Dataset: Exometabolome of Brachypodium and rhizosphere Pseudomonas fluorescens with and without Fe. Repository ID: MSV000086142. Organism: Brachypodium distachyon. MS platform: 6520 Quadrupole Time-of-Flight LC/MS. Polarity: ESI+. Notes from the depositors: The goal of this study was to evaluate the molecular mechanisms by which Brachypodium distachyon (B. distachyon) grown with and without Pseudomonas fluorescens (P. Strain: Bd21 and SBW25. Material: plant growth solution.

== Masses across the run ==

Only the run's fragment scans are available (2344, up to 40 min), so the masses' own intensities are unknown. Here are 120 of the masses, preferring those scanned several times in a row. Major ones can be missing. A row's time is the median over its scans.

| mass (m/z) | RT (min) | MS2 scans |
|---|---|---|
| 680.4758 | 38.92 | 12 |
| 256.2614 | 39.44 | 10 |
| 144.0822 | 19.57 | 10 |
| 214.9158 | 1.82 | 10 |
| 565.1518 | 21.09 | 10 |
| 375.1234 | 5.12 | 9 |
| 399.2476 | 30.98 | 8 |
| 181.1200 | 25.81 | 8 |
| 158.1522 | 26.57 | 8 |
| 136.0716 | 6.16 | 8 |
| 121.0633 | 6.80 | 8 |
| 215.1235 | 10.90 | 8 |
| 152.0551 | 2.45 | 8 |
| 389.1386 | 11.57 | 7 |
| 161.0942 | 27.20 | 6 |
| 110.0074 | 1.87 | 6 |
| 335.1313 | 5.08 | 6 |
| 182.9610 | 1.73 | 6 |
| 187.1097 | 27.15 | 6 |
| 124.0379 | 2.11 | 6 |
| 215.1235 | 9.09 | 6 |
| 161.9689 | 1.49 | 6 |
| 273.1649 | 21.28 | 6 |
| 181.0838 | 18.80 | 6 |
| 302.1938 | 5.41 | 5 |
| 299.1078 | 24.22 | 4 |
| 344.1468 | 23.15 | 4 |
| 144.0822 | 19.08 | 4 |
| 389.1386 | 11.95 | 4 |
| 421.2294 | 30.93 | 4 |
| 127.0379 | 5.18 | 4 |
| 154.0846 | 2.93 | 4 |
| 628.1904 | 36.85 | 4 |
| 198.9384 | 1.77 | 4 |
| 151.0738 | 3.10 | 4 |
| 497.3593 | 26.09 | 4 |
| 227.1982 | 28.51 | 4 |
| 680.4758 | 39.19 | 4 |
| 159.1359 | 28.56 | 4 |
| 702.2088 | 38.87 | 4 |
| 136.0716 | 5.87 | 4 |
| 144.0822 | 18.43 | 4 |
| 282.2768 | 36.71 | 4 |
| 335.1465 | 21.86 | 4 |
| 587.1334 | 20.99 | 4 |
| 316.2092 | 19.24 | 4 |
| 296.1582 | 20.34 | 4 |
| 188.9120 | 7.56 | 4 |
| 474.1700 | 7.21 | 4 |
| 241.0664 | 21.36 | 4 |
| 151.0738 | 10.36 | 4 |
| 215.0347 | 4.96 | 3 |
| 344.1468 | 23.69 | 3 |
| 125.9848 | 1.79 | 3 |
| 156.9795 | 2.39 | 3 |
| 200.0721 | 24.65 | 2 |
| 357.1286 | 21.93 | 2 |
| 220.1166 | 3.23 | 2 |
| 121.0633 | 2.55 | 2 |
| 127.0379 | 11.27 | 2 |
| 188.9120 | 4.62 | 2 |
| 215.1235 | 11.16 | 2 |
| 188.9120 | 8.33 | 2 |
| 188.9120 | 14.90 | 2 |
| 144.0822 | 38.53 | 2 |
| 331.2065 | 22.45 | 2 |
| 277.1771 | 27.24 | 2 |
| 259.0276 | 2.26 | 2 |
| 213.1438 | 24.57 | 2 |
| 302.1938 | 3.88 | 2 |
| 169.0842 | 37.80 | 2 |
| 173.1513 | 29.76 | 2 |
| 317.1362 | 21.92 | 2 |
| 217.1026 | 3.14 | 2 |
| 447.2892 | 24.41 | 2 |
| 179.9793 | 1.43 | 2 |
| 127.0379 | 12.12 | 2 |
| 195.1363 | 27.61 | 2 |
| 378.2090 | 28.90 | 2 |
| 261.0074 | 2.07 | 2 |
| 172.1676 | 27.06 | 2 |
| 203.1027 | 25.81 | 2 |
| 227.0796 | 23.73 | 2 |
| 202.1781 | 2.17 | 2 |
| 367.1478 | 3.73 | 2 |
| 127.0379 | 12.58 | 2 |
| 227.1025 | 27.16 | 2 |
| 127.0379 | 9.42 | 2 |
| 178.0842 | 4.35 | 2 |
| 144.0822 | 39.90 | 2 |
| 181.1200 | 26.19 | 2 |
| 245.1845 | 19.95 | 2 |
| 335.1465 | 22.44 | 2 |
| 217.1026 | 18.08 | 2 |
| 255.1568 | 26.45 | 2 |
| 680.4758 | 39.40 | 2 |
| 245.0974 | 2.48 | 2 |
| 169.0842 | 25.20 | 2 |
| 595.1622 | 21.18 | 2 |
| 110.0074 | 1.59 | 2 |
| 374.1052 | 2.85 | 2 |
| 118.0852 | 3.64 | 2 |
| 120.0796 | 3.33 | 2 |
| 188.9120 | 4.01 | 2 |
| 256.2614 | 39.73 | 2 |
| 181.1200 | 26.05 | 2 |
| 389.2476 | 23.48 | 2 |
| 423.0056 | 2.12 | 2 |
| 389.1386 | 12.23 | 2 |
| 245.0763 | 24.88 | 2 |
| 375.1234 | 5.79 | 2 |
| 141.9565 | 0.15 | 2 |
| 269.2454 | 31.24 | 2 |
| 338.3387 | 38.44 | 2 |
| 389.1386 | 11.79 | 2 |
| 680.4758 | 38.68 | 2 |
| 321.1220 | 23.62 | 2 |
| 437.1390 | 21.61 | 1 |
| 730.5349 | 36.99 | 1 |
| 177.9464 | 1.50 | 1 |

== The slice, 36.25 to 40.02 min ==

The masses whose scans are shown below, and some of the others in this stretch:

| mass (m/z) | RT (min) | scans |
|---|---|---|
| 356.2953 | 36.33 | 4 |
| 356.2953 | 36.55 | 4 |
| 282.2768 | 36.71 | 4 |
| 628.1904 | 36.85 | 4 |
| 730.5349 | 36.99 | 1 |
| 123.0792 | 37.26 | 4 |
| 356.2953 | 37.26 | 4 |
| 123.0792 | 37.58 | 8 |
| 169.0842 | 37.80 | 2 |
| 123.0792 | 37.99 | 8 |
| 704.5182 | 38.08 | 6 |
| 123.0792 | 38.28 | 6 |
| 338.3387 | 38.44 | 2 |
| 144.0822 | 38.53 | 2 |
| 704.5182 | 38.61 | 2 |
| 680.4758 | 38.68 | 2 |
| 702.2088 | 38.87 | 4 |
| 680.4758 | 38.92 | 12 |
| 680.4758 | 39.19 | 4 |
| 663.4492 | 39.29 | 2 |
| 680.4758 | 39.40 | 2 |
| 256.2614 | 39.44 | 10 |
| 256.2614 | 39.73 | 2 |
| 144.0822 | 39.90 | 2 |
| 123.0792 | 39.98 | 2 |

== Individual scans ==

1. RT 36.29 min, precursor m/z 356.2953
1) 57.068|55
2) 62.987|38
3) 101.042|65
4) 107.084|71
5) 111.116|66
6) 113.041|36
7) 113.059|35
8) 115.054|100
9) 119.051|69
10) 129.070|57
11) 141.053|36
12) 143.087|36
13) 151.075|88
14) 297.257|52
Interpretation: Low-mass fragments fit 115.054 C9H7+, 113.059 C6H9O2+, 111.116 C8H15+, 107.084 C8H11+. No formula scored well. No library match.

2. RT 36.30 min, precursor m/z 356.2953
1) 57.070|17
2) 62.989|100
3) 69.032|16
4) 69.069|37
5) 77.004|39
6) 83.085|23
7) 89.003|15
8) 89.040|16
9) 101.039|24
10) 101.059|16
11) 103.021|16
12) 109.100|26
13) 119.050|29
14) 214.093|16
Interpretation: Low-mass fragments fit 109.100 C8H13+, 83.085 C6H11+, 69.069 C5H9+, 57.070 C4H9+. No formula scored well. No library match.

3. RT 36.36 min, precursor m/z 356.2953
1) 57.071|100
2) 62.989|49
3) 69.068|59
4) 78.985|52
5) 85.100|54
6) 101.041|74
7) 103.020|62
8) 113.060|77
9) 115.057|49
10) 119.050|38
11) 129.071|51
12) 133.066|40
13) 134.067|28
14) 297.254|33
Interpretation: Low-mass fragments fit 85.100 C6H13+, 69.068 C5H9+. No formula scored well. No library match.

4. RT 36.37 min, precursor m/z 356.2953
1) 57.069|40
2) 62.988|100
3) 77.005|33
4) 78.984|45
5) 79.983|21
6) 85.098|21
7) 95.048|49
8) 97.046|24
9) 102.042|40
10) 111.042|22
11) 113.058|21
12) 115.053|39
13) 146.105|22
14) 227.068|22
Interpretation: Low-mass fragments fit 115.053 C9H7+, 57.069 C4H9+. No formula scored well. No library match.

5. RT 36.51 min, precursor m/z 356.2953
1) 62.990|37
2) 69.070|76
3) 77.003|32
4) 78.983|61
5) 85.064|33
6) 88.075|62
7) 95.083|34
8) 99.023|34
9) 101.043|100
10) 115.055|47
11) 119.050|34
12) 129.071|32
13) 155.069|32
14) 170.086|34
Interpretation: Low-mass fragments fit 155.069 C8H11O3+, 88.075 C4H10NO+, 69.070 C5H9+. No formula scored well. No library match.

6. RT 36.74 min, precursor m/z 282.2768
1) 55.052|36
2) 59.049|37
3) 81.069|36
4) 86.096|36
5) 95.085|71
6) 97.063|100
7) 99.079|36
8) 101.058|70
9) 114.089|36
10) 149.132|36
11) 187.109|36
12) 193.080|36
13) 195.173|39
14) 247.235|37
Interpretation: Ion formula probably C18H36NO+. A better scan would help confirm this. Much of the strong signal is not assigned to this ion.

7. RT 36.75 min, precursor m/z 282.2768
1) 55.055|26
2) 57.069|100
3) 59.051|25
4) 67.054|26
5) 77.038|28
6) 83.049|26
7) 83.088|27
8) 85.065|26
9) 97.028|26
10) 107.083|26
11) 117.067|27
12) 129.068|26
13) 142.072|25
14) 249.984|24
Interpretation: Ion formula probably C18H36NO+. Much of the strong signal is not assigned to this ion.

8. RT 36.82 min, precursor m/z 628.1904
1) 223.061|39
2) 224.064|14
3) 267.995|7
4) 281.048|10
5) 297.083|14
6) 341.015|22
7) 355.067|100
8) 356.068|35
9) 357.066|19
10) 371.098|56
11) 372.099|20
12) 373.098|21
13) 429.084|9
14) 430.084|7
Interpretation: Reads as siloxane background ion. (p = 0.95)

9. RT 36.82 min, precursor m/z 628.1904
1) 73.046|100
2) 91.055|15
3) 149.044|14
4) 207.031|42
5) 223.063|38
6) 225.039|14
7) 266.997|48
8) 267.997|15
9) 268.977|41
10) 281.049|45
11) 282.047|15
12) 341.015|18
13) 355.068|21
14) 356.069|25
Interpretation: No formula scored well. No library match.

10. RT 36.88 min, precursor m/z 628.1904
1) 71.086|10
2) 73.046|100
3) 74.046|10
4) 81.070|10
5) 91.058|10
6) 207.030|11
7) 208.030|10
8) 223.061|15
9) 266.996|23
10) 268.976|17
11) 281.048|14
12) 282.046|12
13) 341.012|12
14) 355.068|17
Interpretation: Low-mass fragments fit 81.070 C6H9+. No formula scored well. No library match.

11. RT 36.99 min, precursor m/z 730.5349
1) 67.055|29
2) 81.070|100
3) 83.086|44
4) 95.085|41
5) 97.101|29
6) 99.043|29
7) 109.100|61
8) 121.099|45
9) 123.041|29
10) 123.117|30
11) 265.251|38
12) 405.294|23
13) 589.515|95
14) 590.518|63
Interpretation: PE 35:2, C40H76NO8P, [M+H]+; phosphatidylethanolamine by its class-specific fragments.
Assigned peaks: 590.518: C34H73NO4P+ | 589.515: C38H69O4+ | 265.251: C18H33O+ | 123.117: C9H15+ | 121.099: C9H13+ | 109.100: C8H13+ | 99.043: C5H7O2+ | 97.101: C7H13+ | 95.085: C7H11+ | 81.070: C6H9+

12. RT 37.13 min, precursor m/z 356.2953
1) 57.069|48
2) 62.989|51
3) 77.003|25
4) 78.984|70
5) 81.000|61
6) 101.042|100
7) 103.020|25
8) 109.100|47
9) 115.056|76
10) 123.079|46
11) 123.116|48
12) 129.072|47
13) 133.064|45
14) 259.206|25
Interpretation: Low-mass fragments fit 123.116 C9H15+, 109.100 C8H13+, 57.069 C4H9+. No formula scored well. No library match.

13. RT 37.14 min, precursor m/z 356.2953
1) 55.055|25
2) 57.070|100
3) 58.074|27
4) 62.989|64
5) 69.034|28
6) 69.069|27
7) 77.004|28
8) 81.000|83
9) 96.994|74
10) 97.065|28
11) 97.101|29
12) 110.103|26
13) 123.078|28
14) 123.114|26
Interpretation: Low-mass fragments fit 97.101 C7H13+, 97.065 C6H9O+, 69.069 C5H9+, 69.034 C4H5O+, 57.070 C4H9+. No formula scored well. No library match.

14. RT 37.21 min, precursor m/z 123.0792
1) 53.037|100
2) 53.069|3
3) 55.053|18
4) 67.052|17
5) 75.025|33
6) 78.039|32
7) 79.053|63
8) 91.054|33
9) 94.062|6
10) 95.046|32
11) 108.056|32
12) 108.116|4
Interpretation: Ion C8H11O+, likely [M+H]+ of C8H10O; structure open. (p = 0.83).
Possible structures for C8H10O [M+H]+ (probability): 3,4-Xylenol, Cc1ccc(O)cc1C, p=0.11 | 4-Ethylphenol, CCc1ccc(O)cc1, p=0.04 | 2,3-dimethylphenol, Cc1cccc(O)c1C, p=0.03 | something else, p=0.82
Assigned peaks: 108.056: C7H8O+• | 91.054: C7H7+ | 79.053: C6H7+ | 55.053: C4H7+ | 53.037: C4H5+

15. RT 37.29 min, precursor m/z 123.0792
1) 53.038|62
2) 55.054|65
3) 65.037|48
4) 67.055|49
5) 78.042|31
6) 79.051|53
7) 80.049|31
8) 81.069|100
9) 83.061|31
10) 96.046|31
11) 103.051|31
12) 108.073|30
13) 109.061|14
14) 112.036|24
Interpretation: Ion C8H11O+, likely [M+H]+ of C8H10O; structure open. Much of the strong signal is not assigned to this ion.

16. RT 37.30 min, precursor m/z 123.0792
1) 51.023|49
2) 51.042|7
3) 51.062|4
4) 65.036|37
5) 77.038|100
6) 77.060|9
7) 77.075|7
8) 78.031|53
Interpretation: Ion C8H11O+, likely [M+H]+ of C8H10O; structure open. (p = 0.90).
Possible structures for C8H10O [M+H]+ (probability): 2-Phenylethanol, OCCc1ccccc1, p=0.06 | Ethyl phenyl ether, CCOc1ccccc1, p=0.04 | something else, p=0.90
Assigned peaks: 77.038: C6H5+ | 51.023: C4H3+

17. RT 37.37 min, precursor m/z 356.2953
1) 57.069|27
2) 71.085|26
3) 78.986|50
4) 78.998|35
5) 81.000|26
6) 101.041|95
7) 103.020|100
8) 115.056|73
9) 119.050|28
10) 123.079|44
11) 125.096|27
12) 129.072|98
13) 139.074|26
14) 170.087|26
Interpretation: Low-mass fragments fit 71.085 C5H11+, 57.069 C4H9+. Ranked ion formulas (unconfirmed): C21H42NOS+, score 0.38. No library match.

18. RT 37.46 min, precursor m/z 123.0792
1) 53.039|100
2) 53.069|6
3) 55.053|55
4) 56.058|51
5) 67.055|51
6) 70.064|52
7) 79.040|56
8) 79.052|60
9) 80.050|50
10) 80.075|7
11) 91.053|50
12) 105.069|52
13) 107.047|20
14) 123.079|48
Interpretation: Precursor loses H2O to 105.069, CH4O to 91.053. Low-mass fragments fit 105.069 C8H9+, 91.053 C7H7+, 67.055 C5H7+, 55.053 C4H7+, 53.039 C4H5+. Commonly read as 91.053 (benzyl or tropylium), though other structures fit. No formula scored well. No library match.

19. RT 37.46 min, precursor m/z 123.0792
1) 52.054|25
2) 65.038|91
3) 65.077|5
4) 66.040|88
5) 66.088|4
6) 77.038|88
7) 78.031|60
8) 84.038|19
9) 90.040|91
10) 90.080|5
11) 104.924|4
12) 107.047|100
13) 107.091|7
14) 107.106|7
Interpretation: Ion C8H11O+, likely [M+H]+ of C8H10O; structure open. Much of the strong signal is not assigned to this ion.

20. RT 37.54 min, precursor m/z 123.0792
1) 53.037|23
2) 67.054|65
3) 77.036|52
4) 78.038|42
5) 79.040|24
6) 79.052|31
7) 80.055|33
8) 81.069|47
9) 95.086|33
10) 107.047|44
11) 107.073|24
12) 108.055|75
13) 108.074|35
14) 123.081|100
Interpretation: The ion is C8H11O+. (p = 1.00).
Assigned peaks: 123.081: C8H11O+ precursor | 108.055: C7H8O+• | 107.047: C7H7O+ | 81.069: C6H9+ | 67.054: C5H7+ | 53.037: C4H5+

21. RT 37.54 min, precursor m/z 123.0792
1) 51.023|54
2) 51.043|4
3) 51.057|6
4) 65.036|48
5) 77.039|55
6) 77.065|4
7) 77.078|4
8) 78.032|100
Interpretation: The ion is C8H11O+. A better scan would help confirm this. Much of the strong signal is not assigned to this ion.

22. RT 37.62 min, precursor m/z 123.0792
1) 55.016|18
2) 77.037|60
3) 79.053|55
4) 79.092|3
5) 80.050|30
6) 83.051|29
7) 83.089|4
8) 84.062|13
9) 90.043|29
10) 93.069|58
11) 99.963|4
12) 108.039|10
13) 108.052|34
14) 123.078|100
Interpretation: Ion C8H11O+, likely [M+H]+ of C8H10O; structure open. (p = 0.84).
Possible structures for C8H10O [M+H]+ (probability): 2,5-dimethylphenol, Cc1ccc(C)c(O)c1, p=0.11 | 2,3-dimethylphenol, Cc1cccc(O)c1C, p=0.04 | 2,4-dimethylphenol, Cc1ccc(O)c(C)c1, p=0.04 | something else, p=0.81
Assigned peaks: 123.078: C8H11O+ precursor | 93.069: C7H9+ | 79.053: C6H7+ | 77.037: C6H5+

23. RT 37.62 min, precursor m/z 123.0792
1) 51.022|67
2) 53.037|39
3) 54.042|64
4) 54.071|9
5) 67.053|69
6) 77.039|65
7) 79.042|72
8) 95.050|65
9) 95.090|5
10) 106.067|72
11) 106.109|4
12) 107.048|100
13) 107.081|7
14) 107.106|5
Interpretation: Ion C8H11O+, likely [M+H]+ of C8H10O; structure open.

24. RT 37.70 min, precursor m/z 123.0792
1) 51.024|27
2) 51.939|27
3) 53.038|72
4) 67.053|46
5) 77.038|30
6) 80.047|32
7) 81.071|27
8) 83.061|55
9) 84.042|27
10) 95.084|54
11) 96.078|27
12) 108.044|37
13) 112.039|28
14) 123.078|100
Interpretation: The ion is C8H11O+.

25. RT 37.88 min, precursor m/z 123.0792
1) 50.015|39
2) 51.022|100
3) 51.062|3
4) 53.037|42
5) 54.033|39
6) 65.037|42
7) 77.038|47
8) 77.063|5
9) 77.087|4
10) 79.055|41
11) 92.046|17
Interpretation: Ion C8H11O+, likely [M+H]+ of C8H10O; structure open. (p = 0.88).
Possible structures for C8H10O [M+H]+ (probability): 4-Methylanisole, COc1ccc(C)cc1, p=0.17 | 3-Methylanisole, COc1cccc(C)c1, p=0.08 | 2-Ethylphenol, CCc1ccccc1O, p=0.05 | Ethyl phenyl ether, CCOc1ccccc1, p=0.04 | something else, p=0.66
Assigned peaks: 77.038: C6H5+ | 65.037: C5H5+ | 53.037: C4H5+ | 51.022: C4H3+ | 50.015: C4H2+•

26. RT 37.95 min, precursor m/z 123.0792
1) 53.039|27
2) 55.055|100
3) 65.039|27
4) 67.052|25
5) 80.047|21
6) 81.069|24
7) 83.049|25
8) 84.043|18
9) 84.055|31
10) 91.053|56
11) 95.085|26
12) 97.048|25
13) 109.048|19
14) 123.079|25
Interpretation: The ion is C8H11O+.

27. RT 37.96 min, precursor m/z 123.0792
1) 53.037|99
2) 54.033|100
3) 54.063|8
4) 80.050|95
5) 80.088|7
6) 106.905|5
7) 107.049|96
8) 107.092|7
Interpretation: Ion formula probably C8H11O+. (p = 0.78).
Possible structures for C8H10O [M+H]+ (probability): 2-Ethylphenol, CCc1ccccc1O, p=0.13 | something else, p=0.87
Assigned peaks: 107.049: C7H7O+ | 53.037: C4H5+

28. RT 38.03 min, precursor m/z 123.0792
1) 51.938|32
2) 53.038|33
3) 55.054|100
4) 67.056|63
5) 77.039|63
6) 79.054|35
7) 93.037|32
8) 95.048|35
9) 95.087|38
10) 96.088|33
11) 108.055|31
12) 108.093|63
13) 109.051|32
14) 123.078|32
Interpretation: Ion C8H11O+, likely [M+H]+ of C8H10O; structure open.

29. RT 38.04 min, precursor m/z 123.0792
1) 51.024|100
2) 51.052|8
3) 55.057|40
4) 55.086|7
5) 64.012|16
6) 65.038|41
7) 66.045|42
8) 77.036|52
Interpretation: The ion is C8H11O+. A better scan would help confirm this.

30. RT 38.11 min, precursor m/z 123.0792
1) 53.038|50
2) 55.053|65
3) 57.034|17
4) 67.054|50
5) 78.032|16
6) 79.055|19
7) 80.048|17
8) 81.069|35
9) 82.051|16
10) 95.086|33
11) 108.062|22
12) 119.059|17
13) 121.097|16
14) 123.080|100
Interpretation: The ion is C8H11O+.

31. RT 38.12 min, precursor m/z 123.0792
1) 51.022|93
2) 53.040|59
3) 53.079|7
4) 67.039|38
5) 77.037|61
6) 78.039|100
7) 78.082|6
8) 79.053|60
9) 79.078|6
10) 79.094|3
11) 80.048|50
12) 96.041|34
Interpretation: Ion C8H11O+, likely [M+H]+ of C8H10O; structure open. Much of the strong signal is not assigned to this ion.

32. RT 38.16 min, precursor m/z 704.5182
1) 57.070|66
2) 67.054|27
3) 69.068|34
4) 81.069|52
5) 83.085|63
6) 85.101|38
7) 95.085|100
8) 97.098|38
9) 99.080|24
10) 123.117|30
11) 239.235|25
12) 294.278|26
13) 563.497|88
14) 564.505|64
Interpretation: Likely the lipid PE 33:1 (C38H74NO8P, [M+H]+). (p = 0.89).
Assigned peaks: 564.505: C32H71NO4P+ | 563.497: C36H67O4+ | 294.278: C19H36NO+ | 239.235: C16H31O+ | 99.080: C6H11O+ | 95.085: C7H11+ | 85.101: C6H13+ | 83.085: C6H11+ | 81.069: C6H9+ | 69.068: C5H9+ | 67.054: C5H7+ | 57.070: C4H9+

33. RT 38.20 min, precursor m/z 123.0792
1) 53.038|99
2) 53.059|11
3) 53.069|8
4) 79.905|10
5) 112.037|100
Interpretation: Ion formula probably C8H11O+. Much of the strong signal is not assigned to this ion.

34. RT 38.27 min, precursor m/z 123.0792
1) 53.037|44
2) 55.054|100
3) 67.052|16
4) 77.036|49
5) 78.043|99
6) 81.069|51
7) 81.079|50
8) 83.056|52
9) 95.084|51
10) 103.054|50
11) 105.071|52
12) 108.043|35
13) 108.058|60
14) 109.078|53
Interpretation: Precursor loses CO to 95.084, C2H2O to 81.069. Low-mass fragments fit 95.084 C7H11+, 81.069 C6H9+, 55.054 C4H7+. No formula scored well. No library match.

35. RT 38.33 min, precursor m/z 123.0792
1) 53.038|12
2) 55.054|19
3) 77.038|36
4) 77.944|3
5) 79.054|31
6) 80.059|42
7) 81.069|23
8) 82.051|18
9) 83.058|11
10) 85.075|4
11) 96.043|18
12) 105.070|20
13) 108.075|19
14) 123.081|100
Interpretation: The ion is C8H11O+. (p = 0.98).
Assigned peaks: 123.081: C8H11O+ precursor | 105.070: C8H9+ | 81.069: C6H9+ | 79.054: C6H7+ | 77.038: C6H5+ | 55.054: C4H7+ | 53.038: C4H5+

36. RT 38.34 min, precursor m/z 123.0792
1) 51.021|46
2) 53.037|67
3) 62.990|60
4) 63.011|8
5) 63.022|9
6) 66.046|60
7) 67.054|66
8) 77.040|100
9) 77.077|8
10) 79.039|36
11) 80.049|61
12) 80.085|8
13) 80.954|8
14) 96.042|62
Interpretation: Ion C8H11O+, likely [M+H]+ of C8H10O; structure open.

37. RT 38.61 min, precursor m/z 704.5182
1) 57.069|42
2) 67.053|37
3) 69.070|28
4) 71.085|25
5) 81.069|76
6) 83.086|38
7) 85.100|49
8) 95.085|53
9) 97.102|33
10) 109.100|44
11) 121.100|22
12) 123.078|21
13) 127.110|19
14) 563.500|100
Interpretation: Lipid: PE 33:1 (C38H74NO8P, [M+H]+).
Assigned peaks: 563.500: C36H67O4+ | 121.100: C9H13+ | 109.100: C8H13+ | 95.085: C7H11+ | 85.100: C6H13+ | 83.086: C6H11+ | 81.069: C6H9+ | 71.085: C5H11+ | 69.070: C5H9+ | 67.053: C5H7+ | 57.069: C4H9+

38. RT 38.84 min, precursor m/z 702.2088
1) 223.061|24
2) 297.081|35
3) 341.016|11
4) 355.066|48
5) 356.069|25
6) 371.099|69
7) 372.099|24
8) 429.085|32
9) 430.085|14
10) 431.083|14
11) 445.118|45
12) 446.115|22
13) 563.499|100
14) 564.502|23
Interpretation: Reads as siloxane background ion. A better scan would help confirm this. (p = 0.93)

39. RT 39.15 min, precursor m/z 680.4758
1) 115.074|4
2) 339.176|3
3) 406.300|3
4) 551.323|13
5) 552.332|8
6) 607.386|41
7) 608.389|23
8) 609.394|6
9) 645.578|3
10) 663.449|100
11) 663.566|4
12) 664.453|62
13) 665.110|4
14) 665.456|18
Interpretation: [M+NH4]+ of C42H63O4P; best candidate, uncertain: Tris(2,4-di-tert-butylphenyl)phosphate, CC(C)(C)c1ccc(OP(=O)(Oc2ccc(C(C)(C)C)cc2C(C)(C)C)Oc2ccc(C(C)(C)C)cc2C(C)(C)C)c(C(C)(C)C)c1. (p = 0.64).
Possible structures for C42H63O4P [M+NH4]+ (probability): Tris(2,4-di-tert-butylphenyl)phosphate, CC(C)(C)c1ccc(OP(=O)(Oc2ccc(C(C)(C)C)cc2C(C)(C)C)Oc2ccc(C(C)(C)C)cc2C(C)(C)C)c(C(C)(C)C)c1, p=0.64 | something else, p=0.36
Assigned peaks: 664.453: C42H65O4P+• | 663.449: C42H64O4P+ | 607.386: C38H56O4P+ | 551.323: C34H48O4P+

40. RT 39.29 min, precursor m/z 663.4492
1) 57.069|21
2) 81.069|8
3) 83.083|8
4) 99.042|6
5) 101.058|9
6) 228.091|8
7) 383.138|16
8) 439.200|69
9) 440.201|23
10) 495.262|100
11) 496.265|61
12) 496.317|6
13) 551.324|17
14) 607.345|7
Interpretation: Likely Tris(2,4-di-tert-butylphenyl)phosphate, CC(C)(C)c1ccc(OP(=O)(Oc2ccc(C(C)(C)C)cc2C(C)(C)C)Oc2ccc(C(C)(C)C)cc2C(C)(C)C)c(C(C)(C)C)c1 or a close isomer (C42H63O4P, [M+H]+). (p = 0.80).
Possible structures for C42H63O4P [M+H]+ (probability): Tris(2,4-di-tert-butylphenyl)phosphate, CC(C)(C)c1ccc(OP(=O)(Oc2ccc(C(C)(C)C)cc2C(C)(C)C)Oc2ccc(C(C)(C)C)cc2C(C)(C)C)c(C(C)(C)C)c1, p=0.50 | tris(2,3-ditert-butylphenyl) phosphate, CC(C)(C)c1cccc(OP(=O)(Oc2cccc(C(C)(C)C)c2C(C)(C)C)Oc2cccc(C(C)(C)C)c2C(C)(C)C)c1C(C)(C)C, p=0.08 | tris(2,6-ditert-butylphenyl) phosphate, CC(C)(C)c1cccc(C(C)(C)C)c1OP(=O)(Oc1c(C(C)(C)C)cccc1C(C)(C)C)Oc1c(C(C)(C)C)cccc1C(C)(C)C, p=0.05 | tris(2,5-ditert-butylphenyl) phosphate, CC(C)(C)c1ccc(C(C)(C)C)c(OP(=O)(Oc2cc(C(C)(C)C)ccc2C(C)(C)C)Oc2cc(C(C)(C)C)ccc2C(C)(C)C)c1, p=0.05 | tris(3,4-ditert-butylphenyl) phosphate, CC(C)(C)c1ccc(OP(=O)(Oc2ccc(C(C)(C)C)c(C(C)(C)C)c2)Oc2ccc(C(C)(C)C)c(C(C)(C)C)c2)cc1C(C)(C)C, p=0.05 | something else, p=0.27
Assigned peaks: 551.324: C34H48O4P+ | 495.262: C30H40O4P+ | 439.200: C26H32O4P+ | 383.138: C22H24O4P+ | 81.069: C6H9+ | 57.069: C4H9+

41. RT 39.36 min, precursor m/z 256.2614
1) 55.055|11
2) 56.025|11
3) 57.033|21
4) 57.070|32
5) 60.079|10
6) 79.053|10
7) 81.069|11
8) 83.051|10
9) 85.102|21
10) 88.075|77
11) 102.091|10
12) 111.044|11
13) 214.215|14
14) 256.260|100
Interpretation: Ion C16H34NO+, likely [M+H]+ of C16H33NO; structure open. (p = 1.00).
Possible structures for C16H33NO [M+H]+ (probability): Palmitamide, CCCCCCCCCCCCCCCC(N)=O, p=0.16 | N-propan-2-yltridecanamide, CCCCCCCCCCCCC(=O)NC(C)C, p=0.05 | something else, p=0.79
Assigned peaks: 256.260: C16H34NO+ precursor | 214.215: C13H28NO+ | 102.091: C5H12NO+ | 88.075: C4H10NO+ | 81.069: C6H9+ | 79.053: C6H7+ | 60.079: C3H10N+ | 57.070: C4H9+ | 57.033: C3H5O+

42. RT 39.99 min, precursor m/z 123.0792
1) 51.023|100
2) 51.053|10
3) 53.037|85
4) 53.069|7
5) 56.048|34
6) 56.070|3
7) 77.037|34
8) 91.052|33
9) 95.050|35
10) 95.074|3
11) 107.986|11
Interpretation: The ion is C8H11O+. A better scan would help confirm this. Much of the strong signal is not assigned to this ion.

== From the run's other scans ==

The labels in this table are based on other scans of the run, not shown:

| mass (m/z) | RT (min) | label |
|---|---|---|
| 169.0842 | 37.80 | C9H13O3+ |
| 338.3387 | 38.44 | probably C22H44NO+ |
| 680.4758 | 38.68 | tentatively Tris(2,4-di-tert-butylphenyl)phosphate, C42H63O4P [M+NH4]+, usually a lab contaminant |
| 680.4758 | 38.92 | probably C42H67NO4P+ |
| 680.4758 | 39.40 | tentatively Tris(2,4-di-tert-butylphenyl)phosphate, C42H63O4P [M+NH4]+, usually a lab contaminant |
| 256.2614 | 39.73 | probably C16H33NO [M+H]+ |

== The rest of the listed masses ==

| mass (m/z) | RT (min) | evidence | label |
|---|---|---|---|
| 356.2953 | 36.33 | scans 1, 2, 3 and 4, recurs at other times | no label (perhaps background, or a peak's tail) |
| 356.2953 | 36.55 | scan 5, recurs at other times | no label (perhaps background, or a peak's tail) |
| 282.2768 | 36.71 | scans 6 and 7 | tentatively C18H36NO+ (the spectrum may be mixed) |
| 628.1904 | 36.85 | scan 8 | probably a siloxane background ion |
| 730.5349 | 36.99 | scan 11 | PE 35:2, C40H76NO8P [M+H]+ |
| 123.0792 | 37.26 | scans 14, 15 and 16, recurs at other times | probably C8H10O [M+H]+ (perhaps background, or a peak's tail) |
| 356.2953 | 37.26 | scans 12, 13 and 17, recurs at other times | no label (perhaps background, or a peak's tail) |
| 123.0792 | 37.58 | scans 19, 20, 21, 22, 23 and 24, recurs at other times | probably C8H10O [M+H]+ (the spectrum may be mixed) (perhaps background, or a peak's tail) |
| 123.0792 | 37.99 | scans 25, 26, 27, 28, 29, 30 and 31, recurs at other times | probably C8H10O [M+H]+ (perhaps background, or a peak's tail) |
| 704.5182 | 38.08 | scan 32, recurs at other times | likely PE 33:1, C38H74NO8P [M+H]+ (perhaps background, or a peak's tail) |
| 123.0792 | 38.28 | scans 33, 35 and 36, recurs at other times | probably C8H10O [M+H]+ (perhaps background, or a peak's tail) |
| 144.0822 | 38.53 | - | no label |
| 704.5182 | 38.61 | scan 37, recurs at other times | PE 33:1, C38H74NO8P [M+H]+ (perhaps background, or a peak's tail) |
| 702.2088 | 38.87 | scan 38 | probably a siloxane background ion |
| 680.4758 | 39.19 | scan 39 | tentatively Tris(2,4-di-tert-butylphenyl)phosphate, C42H63O4P [M+NH4]+, usually a lab contaminant |
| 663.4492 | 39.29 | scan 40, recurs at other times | likely Tris(2,4-di-tert-butylphenyl)phosphate or an isomer, C42H63O4P [M+H]+, usually a lab contaminant (perhaps background, or a peak's tail) |
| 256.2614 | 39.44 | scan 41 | probably C16H33NO [M+H]+ |
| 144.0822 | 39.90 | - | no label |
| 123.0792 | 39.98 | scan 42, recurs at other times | probably C8H11O+ (the spectrum may be mixed) (perhaps background, or a peak's tail) |